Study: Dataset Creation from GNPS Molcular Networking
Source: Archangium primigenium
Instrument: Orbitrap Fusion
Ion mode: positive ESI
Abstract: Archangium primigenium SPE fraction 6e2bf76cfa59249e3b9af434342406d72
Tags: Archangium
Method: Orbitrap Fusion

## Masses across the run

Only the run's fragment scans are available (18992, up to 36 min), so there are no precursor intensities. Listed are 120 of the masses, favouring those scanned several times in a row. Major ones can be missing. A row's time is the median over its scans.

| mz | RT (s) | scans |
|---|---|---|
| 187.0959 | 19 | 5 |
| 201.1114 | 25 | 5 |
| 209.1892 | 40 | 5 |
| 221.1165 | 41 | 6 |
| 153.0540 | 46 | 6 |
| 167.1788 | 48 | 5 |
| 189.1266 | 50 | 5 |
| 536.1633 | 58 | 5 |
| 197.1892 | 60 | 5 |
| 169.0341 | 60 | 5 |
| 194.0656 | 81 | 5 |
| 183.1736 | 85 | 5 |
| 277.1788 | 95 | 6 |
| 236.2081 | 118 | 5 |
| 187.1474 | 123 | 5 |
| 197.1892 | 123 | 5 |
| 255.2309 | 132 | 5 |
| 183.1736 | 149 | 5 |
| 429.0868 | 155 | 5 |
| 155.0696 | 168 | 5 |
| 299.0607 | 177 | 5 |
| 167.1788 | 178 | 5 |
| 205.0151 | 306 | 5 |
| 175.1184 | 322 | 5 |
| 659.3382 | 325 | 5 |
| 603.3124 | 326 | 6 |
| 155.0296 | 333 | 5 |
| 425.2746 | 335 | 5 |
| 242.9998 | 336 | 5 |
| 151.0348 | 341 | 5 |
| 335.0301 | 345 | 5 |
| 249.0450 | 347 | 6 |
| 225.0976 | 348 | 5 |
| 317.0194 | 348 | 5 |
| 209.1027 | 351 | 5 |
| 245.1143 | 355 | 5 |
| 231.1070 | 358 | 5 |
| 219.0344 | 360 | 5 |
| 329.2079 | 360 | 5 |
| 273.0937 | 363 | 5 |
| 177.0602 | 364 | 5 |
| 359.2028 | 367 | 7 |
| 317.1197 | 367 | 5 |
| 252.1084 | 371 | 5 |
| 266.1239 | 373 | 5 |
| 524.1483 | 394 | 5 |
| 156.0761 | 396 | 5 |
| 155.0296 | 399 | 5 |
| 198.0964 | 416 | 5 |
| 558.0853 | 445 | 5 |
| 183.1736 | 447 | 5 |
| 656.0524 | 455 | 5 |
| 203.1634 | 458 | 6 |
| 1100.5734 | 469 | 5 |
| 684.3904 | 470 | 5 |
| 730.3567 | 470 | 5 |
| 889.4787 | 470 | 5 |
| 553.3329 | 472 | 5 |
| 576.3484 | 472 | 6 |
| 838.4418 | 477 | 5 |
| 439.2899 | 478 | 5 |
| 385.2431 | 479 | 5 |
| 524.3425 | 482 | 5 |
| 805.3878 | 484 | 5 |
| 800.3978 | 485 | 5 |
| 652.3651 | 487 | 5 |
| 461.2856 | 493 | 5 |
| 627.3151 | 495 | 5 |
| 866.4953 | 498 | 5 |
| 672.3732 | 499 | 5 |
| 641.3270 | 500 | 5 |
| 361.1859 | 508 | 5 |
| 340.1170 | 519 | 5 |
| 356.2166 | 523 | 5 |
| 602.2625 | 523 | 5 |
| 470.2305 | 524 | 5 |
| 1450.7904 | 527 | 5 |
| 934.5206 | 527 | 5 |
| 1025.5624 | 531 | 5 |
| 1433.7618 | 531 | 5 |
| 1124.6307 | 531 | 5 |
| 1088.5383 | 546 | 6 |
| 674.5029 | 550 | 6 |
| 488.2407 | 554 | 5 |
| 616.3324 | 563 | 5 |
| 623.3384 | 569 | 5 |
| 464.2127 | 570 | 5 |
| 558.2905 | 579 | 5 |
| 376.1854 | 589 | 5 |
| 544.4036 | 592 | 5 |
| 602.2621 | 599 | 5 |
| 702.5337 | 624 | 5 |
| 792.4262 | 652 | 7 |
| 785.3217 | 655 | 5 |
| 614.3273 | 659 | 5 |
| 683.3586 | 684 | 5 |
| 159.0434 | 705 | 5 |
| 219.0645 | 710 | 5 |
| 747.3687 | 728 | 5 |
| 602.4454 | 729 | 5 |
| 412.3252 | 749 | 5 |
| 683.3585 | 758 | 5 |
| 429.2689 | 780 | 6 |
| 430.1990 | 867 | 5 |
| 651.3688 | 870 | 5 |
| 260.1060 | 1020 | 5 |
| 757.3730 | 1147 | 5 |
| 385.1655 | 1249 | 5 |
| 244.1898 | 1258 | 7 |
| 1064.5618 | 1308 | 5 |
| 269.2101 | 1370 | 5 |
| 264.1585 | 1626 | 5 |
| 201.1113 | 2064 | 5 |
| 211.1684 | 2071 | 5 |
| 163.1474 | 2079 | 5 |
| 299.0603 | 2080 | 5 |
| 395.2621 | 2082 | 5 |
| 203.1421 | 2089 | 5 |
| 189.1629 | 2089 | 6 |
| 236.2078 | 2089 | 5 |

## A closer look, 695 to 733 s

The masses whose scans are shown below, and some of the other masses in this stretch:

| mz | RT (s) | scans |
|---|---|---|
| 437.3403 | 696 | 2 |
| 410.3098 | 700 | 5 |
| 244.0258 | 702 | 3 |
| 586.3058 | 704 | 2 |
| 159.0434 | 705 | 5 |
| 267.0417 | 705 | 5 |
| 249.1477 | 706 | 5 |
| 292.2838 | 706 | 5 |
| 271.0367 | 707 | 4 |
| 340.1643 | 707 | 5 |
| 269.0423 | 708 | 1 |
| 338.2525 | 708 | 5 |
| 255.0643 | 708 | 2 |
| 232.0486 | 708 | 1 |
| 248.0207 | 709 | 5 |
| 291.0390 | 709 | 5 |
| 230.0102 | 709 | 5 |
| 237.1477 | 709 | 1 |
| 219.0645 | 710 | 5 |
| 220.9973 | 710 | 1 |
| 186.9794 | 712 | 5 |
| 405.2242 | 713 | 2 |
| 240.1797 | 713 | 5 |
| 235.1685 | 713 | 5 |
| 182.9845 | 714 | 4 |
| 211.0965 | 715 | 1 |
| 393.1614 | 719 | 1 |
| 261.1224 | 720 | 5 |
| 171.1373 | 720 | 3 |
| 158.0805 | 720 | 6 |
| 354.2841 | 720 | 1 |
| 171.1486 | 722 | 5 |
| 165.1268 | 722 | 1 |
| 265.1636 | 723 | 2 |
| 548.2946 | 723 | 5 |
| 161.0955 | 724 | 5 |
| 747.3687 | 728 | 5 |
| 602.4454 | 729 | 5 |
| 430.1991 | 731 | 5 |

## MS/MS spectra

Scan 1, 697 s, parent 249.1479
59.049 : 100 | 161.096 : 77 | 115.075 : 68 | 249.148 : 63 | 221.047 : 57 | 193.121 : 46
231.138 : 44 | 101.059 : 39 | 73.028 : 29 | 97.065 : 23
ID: The ion is C15H21O3+.
Assigned peaks:
59.049: C3H7O+ (loss of C12H14O2)
73.028: C3H5O2+ (loss of C12H16O)
97.065: C6H9O+ (loss of C9H12O2)
101.059: C5H9O2+ (loss of C10H12O)
115.075: C6H11O2+ (loss of C9H10O)
161.096: C11H13O+ (loss of C4H8O2)
193.121: C12H17O2+ (loss of C3H4O)
231.138: C15H19O2+ (loss of H2O)
249.148: precursor

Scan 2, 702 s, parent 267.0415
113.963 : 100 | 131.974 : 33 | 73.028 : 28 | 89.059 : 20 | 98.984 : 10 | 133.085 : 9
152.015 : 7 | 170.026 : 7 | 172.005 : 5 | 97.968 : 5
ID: Reads as iron adduct ion (FeC10H15N2O3+).

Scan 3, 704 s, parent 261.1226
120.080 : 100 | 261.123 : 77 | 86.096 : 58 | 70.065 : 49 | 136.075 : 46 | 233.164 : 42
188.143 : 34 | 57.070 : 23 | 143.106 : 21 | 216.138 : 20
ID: The ion is C14H17N2O3+. Class: Carboxylic acids and derivatives.
Assigned peaks:
57.070: C4H9+
70.065: C4H8N+ (loss of C10H9NO3)
86.096: C5H12N+ (loss of C9H5NO3)
120.080: C8H10N+ (loss of C6H7NO3)
136.075: C8H10NO+ (loss of C6H7NO2)
261.123: precursor

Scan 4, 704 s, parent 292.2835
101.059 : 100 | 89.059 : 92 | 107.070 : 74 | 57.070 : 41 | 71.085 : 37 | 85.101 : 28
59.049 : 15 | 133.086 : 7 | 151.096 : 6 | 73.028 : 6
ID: Likely formula C16H34O3 ([M+NH4]+, ion C16H38NO3+). Class: Organooxygen compounds.
Assigned peaks:
57.070: C4H9+
59.049: C3H7O+
71.085: C5H11+
73.028: C3H5O2+
85.101: C6H13+
101.059: C5H9O2+
107.070: C4H11O3+ (loss of C12H27N)
Chance of each structure for C16H34O3 [M+NH4]+:
2-(2-dodecoxyethoxy)ethanol, CCCCCCCCCCCCOCCOCCO: 10%
none of these: 90%

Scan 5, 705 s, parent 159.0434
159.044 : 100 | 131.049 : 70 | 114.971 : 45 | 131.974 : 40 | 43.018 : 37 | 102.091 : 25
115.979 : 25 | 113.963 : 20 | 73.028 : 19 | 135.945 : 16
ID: Best ion formula, uncertain: C10H7O2+.

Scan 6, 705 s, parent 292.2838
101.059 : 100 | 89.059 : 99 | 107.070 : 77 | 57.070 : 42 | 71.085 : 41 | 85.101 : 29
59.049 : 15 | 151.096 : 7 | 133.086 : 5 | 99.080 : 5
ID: Likely formula C16H34O3 ([M+NH4]+, ion C16H38NO3+). Class: Organooxygen compounds.
Assigned peaks:
57.070: C4H9+
59.049: C3H7O+
71.085: C5H11+
85.101: C6H13+
99.080: C6H11O+
101.059: C5H9O2+
107.070: C4H11O3+ (loss of C12H27N)
Chance of each structure for C16H34O3 [M+NH4]+:
2-(2-dodecoxyethoxy)ethanol, CCCCCCCCCCCCOCCOCCO: 10%
none of these: 90%

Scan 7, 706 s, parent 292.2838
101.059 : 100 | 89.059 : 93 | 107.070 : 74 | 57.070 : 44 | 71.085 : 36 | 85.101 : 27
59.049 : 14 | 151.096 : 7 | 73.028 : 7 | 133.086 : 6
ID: Likely formula C16H34O3 ([M+NH4]+, ion C16H38NO3+). Class: Organooxygen compounds.
Assigned peaks:
57.070: C4H9+
59.049: C3H7O+
71.085: C5H11+
73.028: C3H5O2+
85.101: C6H13+
101.059: C5H9O2+
107.070: C4H11O3+ (loss of C12H27N)
Chance of each structure for C16H34O3 [M+NH4]+:
2-(2-dodecoxyethoxy)ethanol, CCCCCCCCCCCCOCCOCCO: 10%
none of these: 90%

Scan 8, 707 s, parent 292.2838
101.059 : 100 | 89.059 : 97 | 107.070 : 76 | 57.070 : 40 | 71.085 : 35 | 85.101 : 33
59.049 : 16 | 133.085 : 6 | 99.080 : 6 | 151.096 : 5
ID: Likely formula C16H34O3 ([M+NH4]+, ion C16H38NO3+). Class: Organooxygen compounds.
Assigned peaks:
57.070: C4H9+
59.049: C3H7O+
71.085: C5H11+
85.101: C6H13+
99.080: C6H11O+
101.059: C5H9O2+
107.070: C4H11O3+ (loss of C12H27N)
Chance of each structure for C16H34O3 [M+NH4]+:
2-(2-dodecoxyethoxy)ethanol, CCCCCCCCCCCCOCCOCCO: 10%
none of these: 90%

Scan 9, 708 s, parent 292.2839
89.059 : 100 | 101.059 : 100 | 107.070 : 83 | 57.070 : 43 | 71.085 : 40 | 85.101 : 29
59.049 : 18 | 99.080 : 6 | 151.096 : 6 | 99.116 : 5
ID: Likely formula C16H34O3 ([M+NH4]+, ion C16H38NO3+). Class: Organooxygen compounds.
Assigned peaks:
57.070: C4H9+
59.049: C3H7O+
71.085: C5H11+
85.101: C6H13+
99.080: C6H11O+
99.116: C7H15+
101.059: C5H9O2+
107.070: C4H11O3+ (loss of C12H27N)
Chance of each structure for C16H34O3 [M+NH4]+:
2-(2-dodecoxyethoxy)ethanol, CCCCCCCCCCCCOCCOCCO: 10%
none of these: 90%

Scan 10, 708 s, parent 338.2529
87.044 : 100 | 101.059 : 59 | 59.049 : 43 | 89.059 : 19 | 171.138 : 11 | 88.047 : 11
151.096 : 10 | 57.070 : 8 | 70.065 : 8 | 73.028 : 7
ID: Likely formula C16H32O6 ([M+NH4]+, ion C16H36NO6+).
Assigned peaks:
57.070: C4H9+
59.049: C3H7O+
73.028: C3H5O2+
87.044: C4H7O2+
89.059: C4H9O2+
101.059: C5H9O2+
151.096: C6H15O4+ (loss of C10H21NO2)
171.138: C10H19O2+

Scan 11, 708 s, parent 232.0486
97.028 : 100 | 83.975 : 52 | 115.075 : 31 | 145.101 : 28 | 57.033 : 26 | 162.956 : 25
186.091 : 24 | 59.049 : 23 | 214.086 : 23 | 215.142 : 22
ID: Low-mass fragments fit 115.075 C6H11O2+, 97.028 C5H5O2+, 59.049 C3H7O+, 57.033 C3H5O+.

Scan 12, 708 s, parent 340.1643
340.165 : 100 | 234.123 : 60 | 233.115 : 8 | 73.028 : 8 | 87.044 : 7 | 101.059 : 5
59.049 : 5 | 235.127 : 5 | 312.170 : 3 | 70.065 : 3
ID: Likely formula C19H21N3O3 ([M+H]+, ion C19H22N3O3+).
Assigned peaks:
59.049: C3H7O+
70.065: C4H8N+
73.028: C3H5O2+
87.044: C4H7O2+
101.059: C5H9O2+
233.115: C12H15N3O2+•
234.123: C12H16N3O2+ (loss of C7H6O)
312.170: C18H22N3O2+ (loss of CO)
340.165: precursor

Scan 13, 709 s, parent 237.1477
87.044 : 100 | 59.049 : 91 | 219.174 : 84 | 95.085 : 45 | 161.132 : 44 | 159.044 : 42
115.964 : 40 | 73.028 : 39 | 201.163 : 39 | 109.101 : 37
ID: Likely formula C14H20O3 ([M+H]+, ion C14H21O3+).
Assigned peaks:
59.049: C3H7O+ (loss of C11H14O2)
73.028: C3H5O2+ (loss of C11H16O)
87.044: C4H7O2+ (loss of C10H14O)
95.085: C7H11+ (loss of C7H10O3)
109.101: C8H13+ (loss of C6H8O3)
161.132: C12H17+ (loss of C2H4O3)

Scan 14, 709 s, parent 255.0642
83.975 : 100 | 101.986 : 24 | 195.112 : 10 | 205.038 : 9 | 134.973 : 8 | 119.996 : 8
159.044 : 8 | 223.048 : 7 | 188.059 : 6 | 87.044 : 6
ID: Reads as calcium adduct ion (CaC9H15N2O4+).

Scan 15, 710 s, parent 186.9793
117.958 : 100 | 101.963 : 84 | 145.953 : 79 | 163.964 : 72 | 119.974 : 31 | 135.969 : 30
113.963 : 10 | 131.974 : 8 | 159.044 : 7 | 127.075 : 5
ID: Likely inorganic or metal-containing ion.

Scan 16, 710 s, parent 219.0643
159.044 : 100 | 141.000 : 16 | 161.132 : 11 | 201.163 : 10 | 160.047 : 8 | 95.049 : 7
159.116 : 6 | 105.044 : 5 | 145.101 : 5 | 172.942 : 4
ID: Best ion formula, uncertain: C12H11O4+.
Assigned peaks:
95.049: C6H7O+ (loss of C6H4O3)
159.044: C10H7O2+ (loss of C2H4O2)

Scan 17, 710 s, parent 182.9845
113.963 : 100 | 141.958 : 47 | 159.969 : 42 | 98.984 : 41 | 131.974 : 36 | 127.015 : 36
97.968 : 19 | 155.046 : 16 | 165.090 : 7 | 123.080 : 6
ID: Reads as iron adduct ion (FeC5H7N2O2+).

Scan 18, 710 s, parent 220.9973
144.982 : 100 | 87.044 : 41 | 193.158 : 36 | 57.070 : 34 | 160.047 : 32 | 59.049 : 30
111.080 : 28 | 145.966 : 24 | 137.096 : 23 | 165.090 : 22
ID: Precursor loses C2H5NO2 to 145.966.

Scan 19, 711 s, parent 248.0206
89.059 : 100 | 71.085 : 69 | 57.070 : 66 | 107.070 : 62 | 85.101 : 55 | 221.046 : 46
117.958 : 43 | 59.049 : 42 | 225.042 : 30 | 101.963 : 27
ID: Precursor loses C6H10O4 to 101.963. Low-mass fragments fit 89.059 C4H9O2+, 59.049 C3H7O+, 57.070 C4H9+. Often a marker: 89.059 (polyethylene glycol unit); isomers are possible.

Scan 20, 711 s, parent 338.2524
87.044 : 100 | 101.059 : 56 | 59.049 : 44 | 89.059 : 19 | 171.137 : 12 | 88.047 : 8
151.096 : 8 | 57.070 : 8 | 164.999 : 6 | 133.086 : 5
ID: Likely formula C16H32O6 ([M+NH4]+, ion C16H36NO6+).
Assigned peaks:
57.070: C4H9+
59.049: C3H7O+
87.044: C4H7O2+
89.059: C4H9O2+
101.059: C5H9O2+
133.086: C6H13O3+
151.096: C6H15O4+ (loss of C10H21NO2)
171.137: C10H19O2+

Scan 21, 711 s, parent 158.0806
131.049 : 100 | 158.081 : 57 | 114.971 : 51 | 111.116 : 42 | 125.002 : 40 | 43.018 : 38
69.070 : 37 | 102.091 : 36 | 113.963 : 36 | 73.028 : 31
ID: Best ion formula, uncertain: C7H12NO3+. The call may need more than this one scan.

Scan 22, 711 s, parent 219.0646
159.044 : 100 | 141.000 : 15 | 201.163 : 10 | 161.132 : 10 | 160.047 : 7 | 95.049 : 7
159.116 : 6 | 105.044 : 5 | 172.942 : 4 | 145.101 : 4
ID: Best ion formula, uncertain: C12H11O4+.
Assigned peaks:
95.049: C6H7O+ (loss of C6H4O3)
159.044: C10H7O2+ (loss of C2H4O2)

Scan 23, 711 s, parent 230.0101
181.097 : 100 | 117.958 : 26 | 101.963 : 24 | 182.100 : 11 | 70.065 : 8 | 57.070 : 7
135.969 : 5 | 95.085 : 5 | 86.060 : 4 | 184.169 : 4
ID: Unassigned.

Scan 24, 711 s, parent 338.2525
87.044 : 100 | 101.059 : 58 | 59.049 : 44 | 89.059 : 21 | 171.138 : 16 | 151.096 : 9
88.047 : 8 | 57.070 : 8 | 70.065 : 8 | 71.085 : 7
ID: Likely formula C16H32O6 ([M+NH4]+, ion C16H36NO6+).
Assigned peaks:
57.070: C4H9+
59.049: C3H7O+
71.085: C5H11+
87.044: C4H7O2+
89.059: C4H9O2+
101.059: C5H9O2+
151.096: C6H15O4+ (loss of C10H21NO2)
171.138: C10H19O2+

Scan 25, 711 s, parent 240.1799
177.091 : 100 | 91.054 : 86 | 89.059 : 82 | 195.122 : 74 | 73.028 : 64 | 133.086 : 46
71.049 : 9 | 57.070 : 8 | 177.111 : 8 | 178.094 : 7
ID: Likely formula C10H22O5 ([M+NH4]+, ion C10H26NO5+).
Assigned peaks:
57.070: C4H9+
71.049: C4H7O+
73.028: C3H5O2+
89.059: C4H9O2+
91.054: C7H7+
177.111: C8H17O4+
195.122: C8H19O5+ (loss of C2H7N)

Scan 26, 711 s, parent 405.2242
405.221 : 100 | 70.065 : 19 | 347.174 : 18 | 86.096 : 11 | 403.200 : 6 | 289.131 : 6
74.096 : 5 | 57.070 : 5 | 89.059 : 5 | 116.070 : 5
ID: Low-mass fragments fit 116.070 C5H10NO2+, 89.059 C4H9O2+, 86.096 C5H12N+, 74.096 C4H12N+, 70.065 C4H8N+, 57.070 C4H9+. Often a marker: 89.059 (polyethylene glycol unit), 86.096 (leucine or isoleucine immonium), 70.065 (proline immonium); isomers are possible.

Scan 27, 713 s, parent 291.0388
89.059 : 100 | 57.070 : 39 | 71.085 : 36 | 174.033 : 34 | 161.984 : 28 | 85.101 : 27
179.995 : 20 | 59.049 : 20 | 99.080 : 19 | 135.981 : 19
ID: Low-mass fragments fit 99.080 C6H11O+, 89.059 C4H9O2+, 85.101 C6H13+, 71.085 C5H11+, 59.049 C3H7O+, 57.070 C4H9+. Often a marker: 89.059 (polyethylene glycol unit); isomers are possible.

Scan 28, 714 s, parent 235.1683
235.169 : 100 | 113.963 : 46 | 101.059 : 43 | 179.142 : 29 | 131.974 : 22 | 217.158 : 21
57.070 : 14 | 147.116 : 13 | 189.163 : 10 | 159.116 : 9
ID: Likely formula C15H22O2 ([M+H]+, ion C15H23O2+).
Assigned peaks:
57.070: C4H9+ (loss of C11H14O2)
101.059: C5H9O2+ (loss of C10H14)
147.116: C11H15+ (loss of C4H8O2)
159.116: C12H15+ (loss of C3H8O2)
179.142: C12H19O+ (loss of C3H4O)
189.163: C14H21+ (loss of CH2O2)
217.158: C15H21O+ (loss of H2O)
235.169: precursor

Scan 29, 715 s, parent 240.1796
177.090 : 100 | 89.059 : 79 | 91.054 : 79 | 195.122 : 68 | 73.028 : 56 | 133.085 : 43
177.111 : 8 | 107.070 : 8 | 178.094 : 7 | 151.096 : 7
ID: Likely formula C10H22O5 ([M+NH4]+, ion C10H26NO5+).
Assigned peaks:
73.028: C3H5O2+
89.059: C4H9O2+
91.054: C7H7+
107.070: C4H11O3+ (loss of C6H15NO2)
151.096: C6H15O4+ (loss of C4H11NO)
177.111: C8H17O4+
195.122: C8H19O5+ (loss of C2H7N)

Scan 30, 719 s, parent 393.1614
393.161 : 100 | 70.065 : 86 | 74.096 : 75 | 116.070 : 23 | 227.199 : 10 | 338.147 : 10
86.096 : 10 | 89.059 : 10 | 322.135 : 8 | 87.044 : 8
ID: Low-mass fragments fit 116.070 C5H10NO2+, 89.059 C4H9O2+, 87.044 C4H7O2+, 86.096 C5H12N+, 74.096 C4H12N+, 70.065 C4H8N+. Often a marker: 70.065 (proline immonium); isomers are possible. Formula candidates: C23H25N2O2S+, score 0.39.

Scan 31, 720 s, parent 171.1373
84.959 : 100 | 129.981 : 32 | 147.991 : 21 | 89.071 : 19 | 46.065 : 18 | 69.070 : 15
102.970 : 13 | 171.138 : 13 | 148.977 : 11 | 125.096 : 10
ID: Likely formula C10H18O2 ([M+H]+, ion C10H19O2+). Much of the strong signal is not assigned to this ion.

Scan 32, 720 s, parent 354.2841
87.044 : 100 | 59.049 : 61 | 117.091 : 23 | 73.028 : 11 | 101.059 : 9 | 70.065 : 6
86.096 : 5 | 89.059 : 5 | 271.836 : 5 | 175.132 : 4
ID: Likely formula C17H36O6 ([M+NH4]+, ion C17H40NO6+). Class: Organooxygen compounds.
Assigned peaks:
59.049: C3H7O+
73.028: C3H5O2+
87.044: C4H7O2+
89.059: C4H9O2+
101.059: C5H9O2+
117.091: C6H13O2+
175.132: C9H19O3+
Chance of each structure for C17H36O6 [M+NH4]+:
CCOCC(C)OCC(C)OCC(C)OCC(C)OCC(C)O: 10%
CCOC(C)COC(C)COC(C)COC(C)COC(C)CO: 4%
none of these: 86%

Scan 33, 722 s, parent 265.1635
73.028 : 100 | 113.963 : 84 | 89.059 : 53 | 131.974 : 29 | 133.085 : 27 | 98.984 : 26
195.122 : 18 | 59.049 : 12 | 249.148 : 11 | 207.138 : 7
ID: Likely formula C12H24O6 ([M+H]+, ion C12H25O6+).
Assigned peaks:
59.049: C3H7O+
73.028: C3H5O2+ (loss of C9H20O4)
89.059: C4H9O2+ (loss of C8H16O4)
133.085: C6H13O3+ (loss of C6H12O3)
195.122: C8H19O5+ (loss of C4H6O)

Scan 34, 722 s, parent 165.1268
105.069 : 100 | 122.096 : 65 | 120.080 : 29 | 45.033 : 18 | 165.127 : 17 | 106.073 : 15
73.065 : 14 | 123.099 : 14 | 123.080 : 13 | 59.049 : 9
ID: Precursor loses C3H6 to 123.080. Low-mass fragments fit 123.080 C8H11O+, 122.096 C8H12N+, 120.080 C8H10N+, 105.069 C8H9+, 73.065 C4H9O+, 59.049 C3H7O+, 45.033 C2H5O+. Often a marker: 120.080 (phenylalanine immonium); isomers are possible.

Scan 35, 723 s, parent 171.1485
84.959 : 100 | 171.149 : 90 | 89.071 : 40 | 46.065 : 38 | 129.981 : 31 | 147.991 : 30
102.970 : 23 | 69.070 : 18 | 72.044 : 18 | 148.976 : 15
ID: Best ion formula, uncertain: C9H19N2O+.

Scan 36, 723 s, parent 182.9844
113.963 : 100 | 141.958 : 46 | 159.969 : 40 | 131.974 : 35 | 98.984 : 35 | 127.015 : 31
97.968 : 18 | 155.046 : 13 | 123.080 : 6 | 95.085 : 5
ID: Reads as iron adduct ion (FeC5H7N2O2+).

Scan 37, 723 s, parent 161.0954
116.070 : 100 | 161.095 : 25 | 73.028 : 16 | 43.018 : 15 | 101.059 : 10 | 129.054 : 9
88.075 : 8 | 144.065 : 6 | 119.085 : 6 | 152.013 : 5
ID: Best ion formula, uncertain: C11H13O+. The call may need more than this one scan. Much of the strong signal is not assigned to this ion.

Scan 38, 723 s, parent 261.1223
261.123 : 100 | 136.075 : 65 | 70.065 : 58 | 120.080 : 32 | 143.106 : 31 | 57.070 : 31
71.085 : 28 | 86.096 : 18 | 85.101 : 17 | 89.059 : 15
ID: The ion is C14H17N2O3+.
Assigned peaks:
57.070: C4H9+
70.065: C4H8N+ (loss of C10H9NO3)
71.085: C5H11+ (loss of C9H6N2O3)
85.101: C6H13+ (loss of C8H4N2O3)
86.096: C5H12N+ (loss of C9H5NO3)
120.080: C8H10N+ (loss of C6H7NO3)
136.075: C8H10NO+ (loss of C6H7NO2)
261.123: precursor

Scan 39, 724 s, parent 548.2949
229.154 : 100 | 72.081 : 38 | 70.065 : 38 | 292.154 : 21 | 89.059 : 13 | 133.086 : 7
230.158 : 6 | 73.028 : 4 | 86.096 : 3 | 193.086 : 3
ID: Best ion formula, uncertain: C28H42N3O8+. Class: Carboxylic acids and derivatives.
Assigned peaks:
70.065: C4H8N+
72.081: C4H10N+
229.154: C11H21N2O3+
292.154: C16H22NO4+

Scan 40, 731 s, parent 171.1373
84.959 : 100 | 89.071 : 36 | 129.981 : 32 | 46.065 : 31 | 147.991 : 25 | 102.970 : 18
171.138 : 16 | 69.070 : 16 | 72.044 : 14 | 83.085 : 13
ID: Likely formula C10H18O2 ([M+H]+, ion C10H19O2+). Much of the strong signal is not assigned to this ion.

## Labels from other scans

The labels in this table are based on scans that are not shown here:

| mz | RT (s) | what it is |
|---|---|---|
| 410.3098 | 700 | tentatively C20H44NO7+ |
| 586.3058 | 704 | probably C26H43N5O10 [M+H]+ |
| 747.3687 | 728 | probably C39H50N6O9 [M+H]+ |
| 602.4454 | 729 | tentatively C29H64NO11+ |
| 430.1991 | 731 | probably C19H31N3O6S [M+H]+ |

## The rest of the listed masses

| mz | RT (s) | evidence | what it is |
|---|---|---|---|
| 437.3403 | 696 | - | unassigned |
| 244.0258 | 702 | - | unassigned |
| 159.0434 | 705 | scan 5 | tentatively C10H7O2+ |
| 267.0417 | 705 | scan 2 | probably an iron adduct ion |
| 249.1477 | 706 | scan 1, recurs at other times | C15H21O3+ (perhaps background, or a peak's tail) |
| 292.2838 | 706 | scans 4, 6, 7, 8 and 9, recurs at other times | probably C16H34O3 [M+NH4]+ (perhaps background, or a peak's tail) |
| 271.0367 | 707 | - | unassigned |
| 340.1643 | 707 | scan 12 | probably C19H21N3O3 [M+H]+ |
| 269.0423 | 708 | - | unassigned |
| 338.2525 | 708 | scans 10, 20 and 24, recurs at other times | probably C16H32O6 [M+NH4]+ (perhaps background, or a peak's tail) |
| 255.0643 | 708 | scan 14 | probably a calcium adduct ion |
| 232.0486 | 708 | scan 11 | unassigned |
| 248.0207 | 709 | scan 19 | unassigned |
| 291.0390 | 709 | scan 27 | unassigned |
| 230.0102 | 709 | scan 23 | unassigned |
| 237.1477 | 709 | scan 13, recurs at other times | probably C14H20O3 [M+H]+ (perhaps background, or a peak's tail) |
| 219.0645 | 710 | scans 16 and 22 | tentatively C12H11O4+ |
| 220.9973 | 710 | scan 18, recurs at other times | unassigned (perhaps background, or a peak's tail) |
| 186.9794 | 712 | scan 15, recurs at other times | probably an inorganic or metal-containing ion (perhaps background, or a peak's tail) |
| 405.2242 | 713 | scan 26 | unassigned |
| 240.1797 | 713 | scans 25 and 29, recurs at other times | probably C10H22O5 [M+NH4]+ (perhaps background, or a peak's tail) |
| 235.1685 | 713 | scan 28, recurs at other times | probably C15H22O2 [M+H]+ (perhaps background, or a peak's tail) |
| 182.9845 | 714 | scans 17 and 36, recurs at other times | probably an iron adduct ion (perhaps background, or a peak's tail) |
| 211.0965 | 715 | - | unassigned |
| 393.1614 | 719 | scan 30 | unassigned |
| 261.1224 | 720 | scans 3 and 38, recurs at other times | C14H17N2O3+ (perhaps background, or a peak's tail) |
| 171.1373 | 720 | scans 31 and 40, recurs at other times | probably C10H18O2 [M+H]+ (the spectrum may be mixed) (perhaps background, or a peak's tail) |
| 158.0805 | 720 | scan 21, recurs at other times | tentatively C7H12NO3+ (perhaps background, or a peak's tail) |
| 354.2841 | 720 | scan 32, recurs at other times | probably C17H36O6 [M+NH4]+ (perhaps background, or a peak's tail) |
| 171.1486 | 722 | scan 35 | tentatively C9H19N2O+ |
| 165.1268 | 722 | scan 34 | unassigned |
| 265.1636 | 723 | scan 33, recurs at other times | probably C12H24O6 [M+H]+ (perhaps background, or a peak's tail) |
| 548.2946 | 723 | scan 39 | tentatively C28H42N3O8+ |
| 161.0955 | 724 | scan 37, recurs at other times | tentatively C11H13O+ (the spectrum may be mixed) (perhaps background, or a peak's tail) |